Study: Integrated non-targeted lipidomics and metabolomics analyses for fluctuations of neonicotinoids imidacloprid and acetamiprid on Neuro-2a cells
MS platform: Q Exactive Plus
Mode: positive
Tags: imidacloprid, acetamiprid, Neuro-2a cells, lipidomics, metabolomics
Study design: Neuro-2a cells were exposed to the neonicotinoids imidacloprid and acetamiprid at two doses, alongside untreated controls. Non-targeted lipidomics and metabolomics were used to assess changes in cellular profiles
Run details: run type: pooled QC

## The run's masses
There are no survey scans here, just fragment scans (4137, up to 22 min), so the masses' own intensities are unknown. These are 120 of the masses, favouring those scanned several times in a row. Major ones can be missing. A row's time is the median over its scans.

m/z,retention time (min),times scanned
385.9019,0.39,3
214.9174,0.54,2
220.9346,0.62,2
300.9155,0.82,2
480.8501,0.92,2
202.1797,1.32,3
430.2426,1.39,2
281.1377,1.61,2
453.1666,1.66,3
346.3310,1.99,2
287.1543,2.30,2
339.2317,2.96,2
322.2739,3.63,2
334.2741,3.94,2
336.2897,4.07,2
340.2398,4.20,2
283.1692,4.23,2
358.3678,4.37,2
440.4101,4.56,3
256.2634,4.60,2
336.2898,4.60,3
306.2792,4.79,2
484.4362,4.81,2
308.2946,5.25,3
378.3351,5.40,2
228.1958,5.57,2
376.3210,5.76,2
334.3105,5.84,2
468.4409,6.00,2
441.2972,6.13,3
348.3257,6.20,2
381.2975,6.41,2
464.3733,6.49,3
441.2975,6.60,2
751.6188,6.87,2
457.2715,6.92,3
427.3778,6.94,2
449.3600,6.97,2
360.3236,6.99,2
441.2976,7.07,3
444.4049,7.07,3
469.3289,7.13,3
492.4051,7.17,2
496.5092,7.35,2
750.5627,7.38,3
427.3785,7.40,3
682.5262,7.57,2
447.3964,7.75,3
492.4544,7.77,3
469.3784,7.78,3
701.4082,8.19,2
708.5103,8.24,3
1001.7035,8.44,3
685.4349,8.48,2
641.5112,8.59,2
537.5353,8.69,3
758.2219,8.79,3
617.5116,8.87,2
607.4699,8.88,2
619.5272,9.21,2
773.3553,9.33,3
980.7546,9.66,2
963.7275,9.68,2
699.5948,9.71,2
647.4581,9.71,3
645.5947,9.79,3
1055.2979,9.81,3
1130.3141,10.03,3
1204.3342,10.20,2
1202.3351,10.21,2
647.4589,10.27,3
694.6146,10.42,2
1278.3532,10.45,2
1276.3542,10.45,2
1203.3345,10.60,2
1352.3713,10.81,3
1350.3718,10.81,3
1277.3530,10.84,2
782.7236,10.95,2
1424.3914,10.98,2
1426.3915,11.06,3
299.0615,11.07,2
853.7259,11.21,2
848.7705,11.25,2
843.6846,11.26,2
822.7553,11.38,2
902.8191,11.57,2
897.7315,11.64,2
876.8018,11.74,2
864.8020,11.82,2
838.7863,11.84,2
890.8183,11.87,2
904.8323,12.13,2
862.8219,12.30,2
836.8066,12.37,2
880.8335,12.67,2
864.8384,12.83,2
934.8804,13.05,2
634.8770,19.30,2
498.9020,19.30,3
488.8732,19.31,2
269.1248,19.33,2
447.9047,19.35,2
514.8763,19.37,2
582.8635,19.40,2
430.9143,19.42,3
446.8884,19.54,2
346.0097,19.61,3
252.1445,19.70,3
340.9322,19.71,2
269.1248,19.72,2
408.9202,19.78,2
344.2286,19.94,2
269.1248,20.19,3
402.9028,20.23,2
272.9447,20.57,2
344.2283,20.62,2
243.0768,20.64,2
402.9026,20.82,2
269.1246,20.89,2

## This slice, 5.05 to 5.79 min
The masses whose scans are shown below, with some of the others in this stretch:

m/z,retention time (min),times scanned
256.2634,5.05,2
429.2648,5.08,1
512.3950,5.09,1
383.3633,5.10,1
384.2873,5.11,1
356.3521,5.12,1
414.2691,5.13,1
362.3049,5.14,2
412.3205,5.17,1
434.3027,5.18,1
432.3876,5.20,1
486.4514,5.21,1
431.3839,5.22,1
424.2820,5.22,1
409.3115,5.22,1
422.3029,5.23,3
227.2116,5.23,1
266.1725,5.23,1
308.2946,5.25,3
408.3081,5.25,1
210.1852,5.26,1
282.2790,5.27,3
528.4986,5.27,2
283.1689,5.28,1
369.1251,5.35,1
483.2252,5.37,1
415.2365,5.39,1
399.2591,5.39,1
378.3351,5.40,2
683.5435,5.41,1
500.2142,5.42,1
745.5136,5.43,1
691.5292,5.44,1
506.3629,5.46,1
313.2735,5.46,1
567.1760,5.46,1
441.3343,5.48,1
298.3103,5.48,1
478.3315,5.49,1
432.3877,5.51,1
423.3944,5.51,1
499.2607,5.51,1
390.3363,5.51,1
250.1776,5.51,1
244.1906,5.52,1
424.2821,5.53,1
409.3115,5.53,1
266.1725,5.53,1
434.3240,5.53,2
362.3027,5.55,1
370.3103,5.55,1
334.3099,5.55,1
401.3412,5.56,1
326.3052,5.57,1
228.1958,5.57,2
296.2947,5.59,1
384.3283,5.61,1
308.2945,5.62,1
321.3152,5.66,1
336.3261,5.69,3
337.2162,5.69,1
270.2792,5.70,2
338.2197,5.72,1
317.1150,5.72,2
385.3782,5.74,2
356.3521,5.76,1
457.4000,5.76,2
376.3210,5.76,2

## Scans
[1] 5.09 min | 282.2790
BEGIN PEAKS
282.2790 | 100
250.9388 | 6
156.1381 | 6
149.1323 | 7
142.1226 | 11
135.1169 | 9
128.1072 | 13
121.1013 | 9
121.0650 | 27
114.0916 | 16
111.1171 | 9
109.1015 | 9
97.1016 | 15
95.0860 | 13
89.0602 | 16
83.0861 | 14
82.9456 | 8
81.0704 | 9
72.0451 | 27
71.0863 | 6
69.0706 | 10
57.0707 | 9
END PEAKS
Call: The ion is C18H36NO+.
Fragment ions: m/z 282.2790 precursor | m/z 156.1381 C9H18NO+ | m/z 149.1323 C11H17+ | m/z 142.1226 C8H16NO+ | m/z 135.1169 C10H15+ | m/z 128.1072 C7H14NO+ | m/z 121.1013 C9H13+ | m/z 114.0916 C6H12NO+ | m/z 111.1171 C8H15+ | m/z 109.1015 C8H13+ | m/z 97.1016 C7H13+ | m/z 95.0860 C7H11+ | m/z 83.0861 C6H11+ | m/z 81.0704 C6H9+ | m/z 72.0451 C3H6NO+ | m/z 71.0863 C5H11+ | m/z 69.0706 C5H9+ | m/z 57.0707 C4H9+

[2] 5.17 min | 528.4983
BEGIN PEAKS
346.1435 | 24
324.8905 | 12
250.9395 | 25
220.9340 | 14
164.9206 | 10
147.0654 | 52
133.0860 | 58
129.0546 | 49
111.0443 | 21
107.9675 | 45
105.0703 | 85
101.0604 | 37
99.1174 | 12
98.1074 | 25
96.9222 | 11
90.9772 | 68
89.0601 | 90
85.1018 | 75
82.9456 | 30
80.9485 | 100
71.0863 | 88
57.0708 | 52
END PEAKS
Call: Best ion formula, uncertain: C32H66NO4+. Another ion of the same compound would help confirm this.
Fragment ions: m/z 147.0654 C6H11O4+ | m/z 129.0546 C6H9O3+ | m/z 111.0443 C6H7O2+ | m/z 105.0703 C8H9+ | m/z 101.0604 C5H9O2+ | m/z 99.1174 C7H15+ | m/z 85.1018 C6H13+ | m/z 71.0863 C5H11+ | m/z 57.0708 C4H9+

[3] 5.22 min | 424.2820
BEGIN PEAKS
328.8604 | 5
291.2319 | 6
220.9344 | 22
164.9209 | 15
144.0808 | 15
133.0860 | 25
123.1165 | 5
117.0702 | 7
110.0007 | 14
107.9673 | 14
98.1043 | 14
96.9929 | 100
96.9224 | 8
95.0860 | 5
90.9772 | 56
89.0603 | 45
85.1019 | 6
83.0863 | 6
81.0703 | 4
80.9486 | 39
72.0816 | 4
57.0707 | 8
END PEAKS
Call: Low-mass fragments fit 144.0808 C10H10N+, 117.0702 C9H9+, 89.0603 C4H9O2+, 85.1019 C6H13+, 83.0863 C6H11+, 57.0707 C4H9+. Often a marker: 89.0603 (polyethylene glycol unit); isomers are possible.

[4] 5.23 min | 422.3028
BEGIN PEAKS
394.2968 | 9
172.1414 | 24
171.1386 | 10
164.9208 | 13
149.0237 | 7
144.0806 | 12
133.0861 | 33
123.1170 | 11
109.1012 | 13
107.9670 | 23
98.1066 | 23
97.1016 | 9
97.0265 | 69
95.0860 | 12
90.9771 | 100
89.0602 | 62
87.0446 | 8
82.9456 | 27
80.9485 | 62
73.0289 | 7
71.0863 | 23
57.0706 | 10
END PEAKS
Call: The ion is C23H45KNO3+. Another ion of the same compound would help confirm this. Some main peaks are unassigned, so the spectrum may be mixed.

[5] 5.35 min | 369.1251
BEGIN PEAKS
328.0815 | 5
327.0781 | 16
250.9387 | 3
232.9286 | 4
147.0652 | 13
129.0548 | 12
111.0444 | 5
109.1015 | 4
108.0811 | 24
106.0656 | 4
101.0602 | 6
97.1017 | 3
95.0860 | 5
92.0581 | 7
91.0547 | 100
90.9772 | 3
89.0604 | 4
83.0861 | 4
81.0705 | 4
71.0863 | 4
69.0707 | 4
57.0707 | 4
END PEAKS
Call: Best ion formula, uncertain: C21H22O4P+.
Fragment ions: m/z 327.0781 C18H16O4P+ loss of C3H6 | m/z 95.0860 C7H11+ | m/z 91.0547 C7H7+ | m/z 83.0861 C6H11+ | m/z 81.0705 C6H9+
Chance of each structure for C21H21O4P [M+H]+: 44% tribenzyl phosphate, O=P(OCc1ccccc1)(OCc1ccccc1)OCc1ccccc1 | 56% none of these

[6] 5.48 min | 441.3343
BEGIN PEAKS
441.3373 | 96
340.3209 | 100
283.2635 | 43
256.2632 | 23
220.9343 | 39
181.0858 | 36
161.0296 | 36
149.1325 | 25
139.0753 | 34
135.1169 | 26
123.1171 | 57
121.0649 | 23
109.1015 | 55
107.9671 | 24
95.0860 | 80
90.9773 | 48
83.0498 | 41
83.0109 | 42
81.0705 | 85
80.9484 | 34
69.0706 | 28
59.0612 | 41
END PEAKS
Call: Low-mass fragments fit 149.1325 C11H17+, 135.1169 C10H15+, 121.0649 C8H9O+, 109.1015 C8H13+, 95.0860 C7H11+, 83.0498 C5H7O+, 81.0705 C6H9+, 69.0706 C5H9+, 59.0612 C2H7N2+.

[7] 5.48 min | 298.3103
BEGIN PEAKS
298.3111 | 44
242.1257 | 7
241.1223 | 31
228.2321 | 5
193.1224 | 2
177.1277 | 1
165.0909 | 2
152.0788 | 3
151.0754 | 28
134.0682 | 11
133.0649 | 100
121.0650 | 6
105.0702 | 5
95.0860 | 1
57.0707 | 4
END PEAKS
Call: Best ion formula, uncertain: C19H40NO+.

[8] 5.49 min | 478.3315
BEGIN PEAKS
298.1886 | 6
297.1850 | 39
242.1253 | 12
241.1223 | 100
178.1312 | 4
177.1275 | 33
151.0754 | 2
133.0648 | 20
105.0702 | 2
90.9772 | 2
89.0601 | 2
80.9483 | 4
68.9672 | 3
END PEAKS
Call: Tentatively Cc1cc(Cc2cc(C)cc(C(C)(C)C)c2O)c(O)c(Cc2cc(C)cc(C(C)(C)C)c2O)c1 or a related isomer (C31H40O3, [M+NH4]+). Class: Benzene and substituted derivatives.
Fragment ions: m/z 297.1850 C20H25O2+ | m/z 241.1223 C16H17O2+ | m/z 177.1275 C12H17O+ | m/z 133.0648 C9H9O+
Chance of each structure for C31H40O3 [M+NH4]+: 28% Cc1cc(Cc2cc(C)cc(C(C)(C)C)c2O)c(O)c(Cc2cc(C)cc(C(C)(C)C)c2O)c1 | 6% Cc1cc(Cc2cc(C)c(O)c(C(C)(C)C)c2)c(O)c(Cc2cc(C)c(O)c(C(C)(C)C)c2)c1 (in silico) | 66% none of these

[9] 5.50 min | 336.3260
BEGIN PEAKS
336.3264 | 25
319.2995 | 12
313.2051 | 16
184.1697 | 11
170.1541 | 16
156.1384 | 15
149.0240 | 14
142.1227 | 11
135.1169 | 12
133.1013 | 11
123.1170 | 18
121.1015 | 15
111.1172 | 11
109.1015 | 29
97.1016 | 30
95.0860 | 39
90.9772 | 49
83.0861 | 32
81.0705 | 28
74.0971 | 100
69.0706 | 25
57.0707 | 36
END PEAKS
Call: Best ion formula, uncertain: C22H42NO+.
Fragment ions: m/z 336.3264 precursor | m/z 319.2995 C22H39O+ loss of NH3 | m/z 184.1697 C11H22NO+ | m/z 170.1541 C10H20NO+ | m/z 156.1384 C9H18NO+ | m/z 142.1227 C8H16NO+ | m/z 135.1169 C10H15+ | m/z 133.1013 C10H13+ | m/z 121.1015 C9H13+ | m/z 111.1172 C8H15+ | m/z 109.1015 C8H13+ | m/z 97.1016 C7H13+ | m/z 95.0860 C7H11+ | m/z 83.0861 C6H11+ | m/z 81.0705 C6H9+ | m/z 74.0971 C4H12N+ | m/z 69.0706 C5H9+ | m/z 57.0707 C4H9+

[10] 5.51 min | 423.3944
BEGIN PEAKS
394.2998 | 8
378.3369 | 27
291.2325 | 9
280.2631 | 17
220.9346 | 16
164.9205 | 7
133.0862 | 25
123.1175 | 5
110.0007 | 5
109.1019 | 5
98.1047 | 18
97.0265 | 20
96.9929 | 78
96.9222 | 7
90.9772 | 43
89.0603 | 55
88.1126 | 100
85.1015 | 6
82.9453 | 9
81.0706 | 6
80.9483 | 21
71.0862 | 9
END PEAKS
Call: Precursor loses C2H7N to 378.3369. Low-mass fragments fit 133.0862 C6H13O3+, 109.1019 C8H13+, 89.0603 C4H9O2+, 88.1126 C5H14N+, 85.1015 C6H13+, 81.0706 C6H9+, 71.0862 C5H11+. Often a marker: 133.0862 (polyethylene glycol unit), 89.0603 (polyethylene glycol unit); isomers are possible.

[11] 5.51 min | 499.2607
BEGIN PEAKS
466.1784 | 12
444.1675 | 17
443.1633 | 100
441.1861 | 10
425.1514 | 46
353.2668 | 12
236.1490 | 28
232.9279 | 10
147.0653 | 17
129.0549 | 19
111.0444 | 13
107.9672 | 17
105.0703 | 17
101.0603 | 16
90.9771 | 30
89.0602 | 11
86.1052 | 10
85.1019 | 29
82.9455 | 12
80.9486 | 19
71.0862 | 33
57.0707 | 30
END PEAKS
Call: Comes out with scan 8, and the two masses fit one molecule, C31H40O3, as [M+NH4]+ there and [M+K]+ here. So this ion is probably C31H40KO3+.

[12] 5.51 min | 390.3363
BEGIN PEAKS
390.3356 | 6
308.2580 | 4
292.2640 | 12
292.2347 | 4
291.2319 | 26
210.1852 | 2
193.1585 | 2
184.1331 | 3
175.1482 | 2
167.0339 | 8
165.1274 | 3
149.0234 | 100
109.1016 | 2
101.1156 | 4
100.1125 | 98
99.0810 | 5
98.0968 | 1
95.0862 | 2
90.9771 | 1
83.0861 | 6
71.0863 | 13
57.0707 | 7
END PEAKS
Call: Best ion formula, uncertain: C25H44NO2+.
Fragment ions: m/z 390.3356 precursor | m/z 308.2580 C19H34NO2+ loss of C6H10 | m/z 292.2640 C19H34NO+ loss of C6H10O | m/z 291.2319 C19H31O2+ loss of C6H13N | m/z 100.1125 C6H14N+ | m/z 99.0810 C6H11O+ | m/z 83.0861 C6H11+ | m/z 71.0863 C5H11+ | m/z 57.0707 C4H9+

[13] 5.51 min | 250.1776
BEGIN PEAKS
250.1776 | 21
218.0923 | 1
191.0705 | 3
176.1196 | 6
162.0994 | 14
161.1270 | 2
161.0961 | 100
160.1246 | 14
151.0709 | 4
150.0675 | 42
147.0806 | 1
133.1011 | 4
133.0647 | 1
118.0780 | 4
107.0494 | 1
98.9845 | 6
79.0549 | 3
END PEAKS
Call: The ion is C13H25NNaO2+. Another ion of the same compound would help confirm this. Some main peaks are unassigned, so the spectrum may be mixed.

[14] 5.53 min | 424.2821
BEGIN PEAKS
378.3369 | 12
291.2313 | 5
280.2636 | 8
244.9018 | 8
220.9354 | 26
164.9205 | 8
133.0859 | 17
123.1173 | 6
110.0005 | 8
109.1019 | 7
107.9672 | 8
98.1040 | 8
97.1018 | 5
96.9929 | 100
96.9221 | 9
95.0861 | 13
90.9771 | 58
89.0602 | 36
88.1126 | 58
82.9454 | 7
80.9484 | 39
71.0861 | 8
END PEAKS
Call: Low-mass fragments fit 109.1019 C8H13+, 95.0861 C7H11+, 89.0602 C4H9O2+, 88.1126 C5H14N+, 71.0861 C5H11+. Often a marker: 89.0602 (polyethylene glycol unit); isomers are possible.

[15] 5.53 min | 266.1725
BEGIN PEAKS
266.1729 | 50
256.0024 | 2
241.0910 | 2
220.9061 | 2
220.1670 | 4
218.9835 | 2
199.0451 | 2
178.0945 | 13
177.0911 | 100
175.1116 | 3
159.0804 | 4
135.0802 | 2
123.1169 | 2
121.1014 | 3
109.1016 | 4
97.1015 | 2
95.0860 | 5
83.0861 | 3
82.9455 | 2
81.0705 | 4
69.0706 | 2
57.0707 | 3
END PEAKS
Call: The ion is C13H25NNaO3+. Another ion of the same compound would help confirm this. Some main peaks are unassigned, so the spectrum may be mixed.

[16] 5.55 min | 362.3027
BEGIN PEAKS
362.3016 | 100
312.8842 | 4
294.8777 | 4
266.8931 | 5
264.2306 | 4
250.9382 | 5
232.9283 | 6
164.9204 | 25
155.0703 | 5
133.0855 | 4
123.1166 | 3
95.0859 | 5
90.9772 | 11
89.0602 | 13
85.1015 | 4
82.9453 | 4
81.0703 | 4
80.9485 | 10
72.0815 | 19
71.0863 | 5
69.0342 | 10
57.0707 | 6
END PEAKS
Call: Low-mass fragments fit 95.0859 C7H11+, 89.0602 C4H9O2+, 85.1015 C6H13+, 81.0703 C6H9+, 72.0815 C4H10N+, 71.0863 C5H11+, 69.0342 C4H5O+, 57.0707 C4H9+. Often a marker: 89.0602 (polyethylene glycol unit); isomers are possible.

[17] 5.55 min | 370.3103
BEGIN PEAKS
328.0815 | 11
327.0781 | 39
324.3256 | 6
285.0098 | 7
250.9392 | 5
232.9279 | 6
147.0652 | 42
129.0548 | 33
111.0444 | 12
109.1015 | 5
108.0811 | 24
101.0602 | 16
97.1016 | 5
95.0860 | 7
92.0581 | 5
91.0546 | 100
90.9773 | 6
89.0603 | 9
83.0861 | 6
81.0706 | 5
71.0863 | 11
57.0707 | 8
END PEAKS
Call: Likely the lipid FA 18:2 amide of benzylamine (C25H39NO, [M+H]+). Some main peaks are unassigned, so the spectrum may be mixed.

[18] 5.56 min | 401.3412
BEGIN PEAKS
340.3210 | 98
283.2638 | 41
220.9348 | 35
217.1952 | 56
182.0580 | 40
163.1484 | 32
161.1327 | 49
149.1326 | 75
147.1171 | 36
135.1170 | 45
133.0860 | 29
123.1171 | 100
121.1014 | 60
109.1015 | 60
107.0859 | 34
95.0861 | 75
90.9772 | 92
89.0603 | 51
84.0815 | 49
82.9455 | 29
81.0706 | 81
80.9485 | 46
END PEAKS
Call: Low-mass fragments fit 163.1484 C12H19+, 161.1327 C12H17+, 149.1326 C11H17+, 147.1171 C11H15+, 135.1170 C10H15+, 121.1014 C9H13+, 109.1015 C8H13+, 107.0859 C8H11+, 95.0861 C7H11+, 89.0603 C4H9O2+, 84.0815 C5H10N+, 81.0706 C6H9+. Often a marker: 89.0603 (polyethylene glycol unit), 84.0815 (lysine or pipecolate immonium); isomers are possible.

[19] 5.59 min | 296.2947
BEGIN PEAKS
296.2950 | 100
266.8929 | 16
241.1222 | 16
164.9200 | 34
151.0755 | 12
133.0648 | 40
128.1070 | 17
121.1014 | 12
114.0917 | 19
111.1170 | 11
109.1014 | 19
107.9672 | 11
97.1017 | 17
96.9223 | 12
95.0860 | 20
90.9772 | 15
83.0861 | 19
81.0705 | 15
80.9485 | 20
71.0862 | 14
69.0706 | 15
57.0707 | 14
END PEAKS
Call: The ion is C19H38NO+.
Fragment ions: m/z 296.2950 precursor | m/z 128.1070 C7H14NO+ | m/z 121.1014 C9H13+ | m/z 114.0917 C6H12NO+ | m/z 111.1170 C8H15+ | m/z 109.1014 C8H13+ | m/z 97.1017 C7H13+ | m/z 95.0860 C7H11+ | m/z 83.0861 C6H11+ | m/z 81.0705 C6H9+ | m/z 71.0862 C5H11+ | m/z 69.0706 C5H9+ | m/z 57.0707 C4H9+

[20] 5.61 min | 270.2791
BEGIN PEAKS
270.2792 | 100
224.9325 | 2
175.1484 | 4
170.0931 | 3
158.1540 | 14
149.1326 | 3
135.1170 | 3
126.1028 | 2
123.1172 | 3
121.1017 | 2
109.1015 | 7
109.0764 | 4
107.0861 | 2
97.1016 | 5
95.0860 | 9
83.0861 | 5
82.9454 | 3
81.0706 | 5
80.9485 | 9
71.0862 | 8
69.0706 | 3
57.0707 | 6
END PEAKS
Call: Best ion formula, uncertain: C17H36NO+.
Fragment ions: m/z 270.2792 precursor | m/z 158.1540 C9H20NO+ | m/z 135.1170 C10H15+ | m/z 121.1017 C9H13+ | m/z 109.1015 C8H13+ | m/z 107.0861 C8H11+ | m/z 97.1016 C7H13+ | m/z 95.0860 C7H11+ | m/z 83.0861 C6H11+ | m/z 81.0706 C6H9+ | m/z 71.0862 C5H11+ | m/z 69.0706 C5H9+ | m/z 57.0707 C4H9+

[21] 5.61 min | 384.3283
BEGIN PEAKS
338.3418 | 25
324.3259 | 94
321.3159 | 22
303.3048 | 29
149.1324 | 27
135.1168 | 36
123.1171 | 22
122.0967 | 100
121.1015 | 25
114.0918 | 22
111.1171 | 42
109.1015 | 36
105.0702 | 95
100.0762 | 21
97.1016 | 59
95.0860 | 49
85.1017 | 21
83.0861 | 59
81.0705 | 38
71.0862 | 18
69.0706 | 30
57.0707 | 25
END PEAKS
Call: Tentatively the lipid FA 18:2 amide of phenethylamine (C26H41NO, [M+H]+).
Fragment ions: m/z 303.3048 C22H39+ loss of C4H3NO | m/z 149.1324 C11H17+ | m/z 135.1168 C10H15+ | m/z 122.0967 C8H12N+ | m/z 121.1015 C9H13+ | m/z 114.0918 C6H12NO+ | m/z 111.1171 C8H15+ | m/z 109.1015 C8H13+ | m/z 105.0702 C8H9+ | m/z 100.0762 C5H10NO+ | m/z 97.1016 C7H13+ | m/z 95.0860 C7H11+ | m/z 85.1017 C6H13+ | m/z 83.0861 C6H11+ | m/z 81.0705 C6H9+ | m/z 71.0862 C5H11+ | m/z 69.0706 C5H9+ | m/z 57.0707 C4H9+

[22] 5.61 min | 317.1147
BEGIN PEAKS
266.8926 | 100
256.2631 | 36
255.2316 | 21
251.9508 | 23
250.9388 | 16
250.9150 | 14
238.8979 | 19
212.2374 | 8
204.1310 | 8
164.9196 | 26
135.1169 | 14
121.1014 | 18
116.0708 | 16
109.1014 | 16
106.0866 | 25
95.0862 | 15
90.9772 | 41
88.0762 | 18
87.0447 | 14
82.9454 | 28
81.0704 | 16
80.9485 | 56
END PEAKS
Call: Low-mass fragments fit 135.1169 C10H15+, 121.1014 C9H13+, 116.0708 C5H10NO2+, 109.1014 C8H13+, 106.0866 C4H12NO2+, 95.0862 C7H11+, 88.0762 C4H10NO+, 87.0447 C4H7O2+, 81.0704 C6H9+.

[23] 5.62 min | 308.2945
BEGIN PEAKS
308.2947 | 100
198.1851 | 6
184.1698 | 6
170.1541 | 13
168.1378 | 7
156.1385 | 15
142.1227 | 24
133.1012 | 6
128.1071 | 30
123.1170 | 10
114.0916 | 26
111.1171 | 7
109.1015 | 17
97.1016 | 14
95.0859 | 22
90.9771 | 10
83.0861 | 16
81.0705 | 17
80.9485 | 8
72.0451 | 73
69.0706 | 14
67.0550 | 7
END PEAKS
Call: Tentatively the lipid FA 18:2 amide of dimethylamine (C20H37NO, [M+H]+).
Fragment ions: m/z 308.2947 precursor | m/z 198.1851 C12H24NO+ | m/z 184.1698 C11H22NO+ | m/z 170.1541 C10H20NO+ | m/z 168.1378 C10H18NO+ | m/z 156.1385 C9H18NO+ | m/z 142.1227 C8H16NO+ | m/z 133.1012 C10H13+ | m/z 128.1071 C7H14NO+ | m/z 114.0916 C6H12NO+ | m/z 111.1171 C8H15+ | m/z 109.1015 C8H13+ | m/z 97.1016 C7H13+ | m/z 95.0859 C7H11+ | m/z 83.0861 C6H11+ | m/z 81.0705 C6H9+ | m/z 72.0451 C3H6NO+ | m/z 69.0706 C5H9+ | m/z 67.0550 C5H7+

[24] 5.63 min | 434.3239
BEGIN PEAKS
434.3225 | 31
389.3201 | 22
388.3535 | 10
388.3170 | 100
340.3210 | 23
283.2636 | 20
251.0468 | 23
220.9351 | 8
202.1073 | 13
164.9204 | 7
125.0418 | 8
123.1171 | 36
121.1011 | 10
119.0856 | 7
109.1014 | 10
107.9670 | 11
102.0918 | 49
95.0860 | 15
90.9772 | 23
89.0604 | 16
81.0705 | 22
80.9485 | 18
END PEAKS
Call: Low-mass fragments fit 121.1011 C9H13+, 119.0856 C9H11+, 109.1014 C8H13+, 102.0918 C5H12NO+, 95.0860 C7H11+, 89.0604 C4H9O2+, 81.0705 C6H9+. Often a marker: 89.0604 (polyethylene glycol unit); isomers are possible.

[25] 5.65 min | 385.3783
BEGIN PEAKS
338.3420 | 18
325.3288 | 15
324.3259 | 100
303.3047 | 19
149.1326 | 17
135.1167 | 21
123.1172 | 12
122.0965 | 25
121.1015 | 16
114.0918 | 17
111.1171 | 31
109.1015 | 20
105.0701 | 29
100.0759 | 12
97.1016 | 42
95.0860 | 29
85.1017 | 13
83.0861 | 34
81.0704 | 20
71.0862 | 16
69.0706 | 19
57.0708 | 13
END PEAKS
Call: Formula candidates: C23H49N2O2+ 0.65. Top candidate: [M+H]+ of C23H48N2O2. Under C23H49N2O2+: assigned ions: 338.3420 C22H44NO+, 324.3259 C21H42NO+, 303.3047 C22H39+, 149.1326 C11H17+, 135.1167 C10H15+, 122.0965 C8H12N+, 121.1015 C9H13+, 114.0918 C6H12NO+, 111.1171 C8H15+, 109.1015 C8H13+, 105.0701 C8H9+, 100.0759 C5H10NO+, 97.1016 C7H13+, 95.0860 C7H11+, 85.1017 C6H13+, 83.0861 C6H11+, 81.0704 C6H9+, 71.0862 C5H11+, 69.0706 C5H9+, 57.0708 C4H9+.

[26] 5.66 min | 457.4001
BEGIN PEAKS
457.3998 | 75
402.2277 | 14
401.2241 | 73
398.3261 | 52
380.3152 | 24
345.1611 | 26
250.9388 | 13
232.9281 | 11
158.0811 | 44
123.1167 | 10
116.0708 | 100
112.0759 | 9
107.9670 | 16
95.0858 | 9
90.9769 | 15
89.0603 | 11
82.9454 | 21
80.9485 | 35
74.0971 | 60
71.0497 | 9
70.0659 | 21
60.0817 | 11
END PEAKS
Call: Best ion formula, uncertain: C26H53N2O4+. Another ion of the same compound would help confirm this.
Fragment ions: m/z 457.3998 precursor | m/z 398.3261 C23H44NO4+ loss of C3H9N | m/z 158.0811 C7H12NO3+ | m/z 116.0708 C5H10NO2+ | m/z 112.0759 C6H10NO+ | m/z 95.0858 C7H11+ | m/z 74.0971 C4H12N+ | m/z 71.0497 C4H7O+ | m/z 70.0659 C4H8N+ | m/z 60.0817 C3H10N+

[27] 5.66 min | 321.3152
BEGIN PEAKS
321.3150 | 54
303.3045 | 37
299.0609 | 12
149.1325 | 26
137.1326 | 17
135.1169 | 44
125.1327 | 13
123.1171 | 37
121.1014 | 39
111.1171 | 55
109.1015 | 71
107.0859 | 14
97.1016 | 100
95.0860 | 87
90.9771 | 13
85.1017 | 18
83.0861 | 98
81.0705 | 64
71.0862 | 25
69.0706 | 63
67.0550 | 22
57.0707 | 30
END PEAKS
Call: The ion is C22H41O+. This scan alone may not settle the call.
Fragment ions: m/z 321.3150 precursor | m/z 303.3045 C22H39+ loss of H2O | m/z 149.1325 C11H17+ | m/z 137.1326 C10H17+ | m/z 135.1169 C10H15+ | m/z 125.1327 C9H17+ | m/z 121.1014 C9H13+ | m/z 111.1171 C8H15+ | m/z 109.1015 C8H13+ | m/z 107.0859 C8H11+ | m/z 97.1016 C7H13+ | m/z 95.0860 C7H11+ | m/z 85.1017 C6H13+ | m/z 83.0861 C6H11+ | m/z 81.0705 C6H9+ | m/z 71.0862 C5H11+ | m/z 69.0706 C5H9+ | m/z 67.0550 C5H7+ | m/z 57.0707 C4H9+

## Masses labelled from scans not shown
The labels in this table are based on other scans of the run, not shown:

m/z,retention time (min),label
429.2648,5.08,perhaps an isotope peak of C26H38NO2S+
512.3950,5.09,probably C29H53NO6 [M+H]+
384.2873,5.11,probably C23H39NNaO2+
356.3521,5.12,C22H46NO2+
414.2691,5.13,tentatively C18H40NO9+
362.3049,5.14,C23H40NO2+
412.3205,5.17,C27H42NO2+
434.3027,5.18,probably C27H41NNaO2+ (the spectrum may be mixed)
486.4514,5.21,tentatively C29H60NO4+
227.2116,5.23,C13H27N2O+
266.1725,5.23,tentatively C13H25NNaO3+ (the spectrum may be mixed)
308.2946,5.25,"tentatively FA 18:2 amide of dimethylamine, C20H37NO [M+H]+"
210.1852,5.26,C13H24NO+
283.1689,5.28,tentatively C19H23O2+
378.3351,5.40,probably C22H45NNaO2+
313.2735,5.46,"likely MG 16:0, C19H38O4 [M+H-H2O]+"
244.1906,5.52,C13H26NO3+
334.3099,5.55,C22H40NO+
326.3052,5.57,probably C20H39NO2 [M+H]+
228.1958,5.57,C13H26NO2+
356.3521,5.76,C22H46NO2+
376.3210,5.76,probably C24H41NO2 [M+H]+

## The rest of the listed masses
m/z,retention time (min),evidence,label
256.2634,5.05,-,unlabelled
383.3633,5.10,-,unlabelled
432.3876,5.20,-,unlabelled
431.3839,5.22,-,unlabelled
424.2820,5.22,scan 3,unlabelled
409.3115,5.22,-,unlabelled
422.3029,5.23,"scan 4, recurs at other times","probably C23H45KNO3+ (the spectrum may be mixed) (perhaps background, or a peak's tail)"
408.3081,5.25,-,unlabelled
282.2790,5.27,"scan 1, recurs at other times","C18H36NO+ (perhaps background, or a peak's tail)"
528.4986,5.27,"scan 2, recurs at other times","tentatively C32H66NO4+ (perhaps background, or a peak's tail)"
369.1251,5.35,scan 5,tentatively C21H22O4P+
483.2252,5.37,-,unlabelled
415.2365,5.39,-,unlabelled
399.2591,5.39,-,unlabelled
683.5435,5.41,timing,probably [2M+Na]+ of the molecule that gives 313.2735 (likely MG 16:0)
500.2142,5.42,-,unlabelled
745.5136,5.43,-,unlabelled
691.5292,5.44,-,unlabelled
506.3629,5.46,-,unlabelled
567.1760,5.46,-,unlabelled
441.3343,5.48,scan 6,unlabelled
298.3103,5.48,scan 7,tentatively C19H40NO+
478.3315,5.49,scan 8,"tentatively Cc1cc(Cc2cc(C)cc(C(C)(C)C)c2O)c(O)c(Cc2cc(C)cc(C(C)(C)C)c2O)c1 or an isomer, C31H40O3 [M+NH4]+, usually a lab contaminant"
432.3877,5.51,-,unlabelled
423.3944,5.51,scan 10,unlabelled
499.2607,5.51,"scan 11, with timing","probably [M+K]+ of the molecule that gives 478.3315 (C31H40O3), usually a lab contaminant"
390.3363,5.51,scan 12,tentatively C25H44NO2+
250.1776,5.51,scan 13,probably C13H25NNaO2+ (the spectrum may be mixed)
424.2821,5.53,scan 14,unlabelled
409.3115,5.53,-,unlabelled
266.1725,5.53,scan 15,probably C13H25NNaO3+ (the spectrum may be mixed)
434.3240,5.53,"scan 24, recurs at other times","unlabelled (perhaps background, or a peak's tail)"
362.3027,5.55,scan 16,unlabelled
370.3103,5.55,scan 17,"likely FA 18:2 amide of benzylamine, C25H39NO [M+H]+ (the spectrum may be mixed)"
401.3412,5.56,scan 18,unlabelled
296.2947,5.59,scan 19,C19H38NO+
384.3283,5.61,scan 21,"tentatively FA 18:2 amide of phenethylamine, C26H41NO [M+H]+"
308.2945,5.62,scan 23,"tentatively FA 18:2 amide of dimethylamine, C20H37NO [M+H]+"
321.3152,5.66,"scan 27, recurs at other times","probably C22H41O+ (perhaps background, or a peak's tail)"
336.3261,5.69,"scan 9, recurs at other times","tentatively C22H42NO+ (perhaps background, or a peak's tail)"
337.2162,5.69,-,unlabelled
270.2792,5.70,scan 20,tentatively C17H36NO+
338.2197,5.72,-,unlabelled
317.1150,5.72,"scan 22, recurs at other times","unlabelled (perhaps background, or a peak's tail)"
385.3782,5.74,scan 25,unlabelled
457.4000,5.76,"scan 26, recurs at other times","tentatively C26H53N2O4+ (perhaps background, or a peak's tail)"

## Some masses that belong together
- At 5.46 min, 2 masses probably come from one molecule, likely MG 16:0 (C19H38O4): 313.2735 [M+H-H2O]+ and 683.5435 [2M+Na]+.
- At 5.49 min, 2 masses probably come from one molecule, tentatively Cc1cc(Cc2cc(C)cc(C(C)(C)C)c2O)c(O)c(Cc2cc(C)cc(C(C)(C)C)c2O)c1 or an isomer (C31H40O3), usually a lab contaminant: 478.3315 [M+NH4]+ and 499.2607 [M+K]+.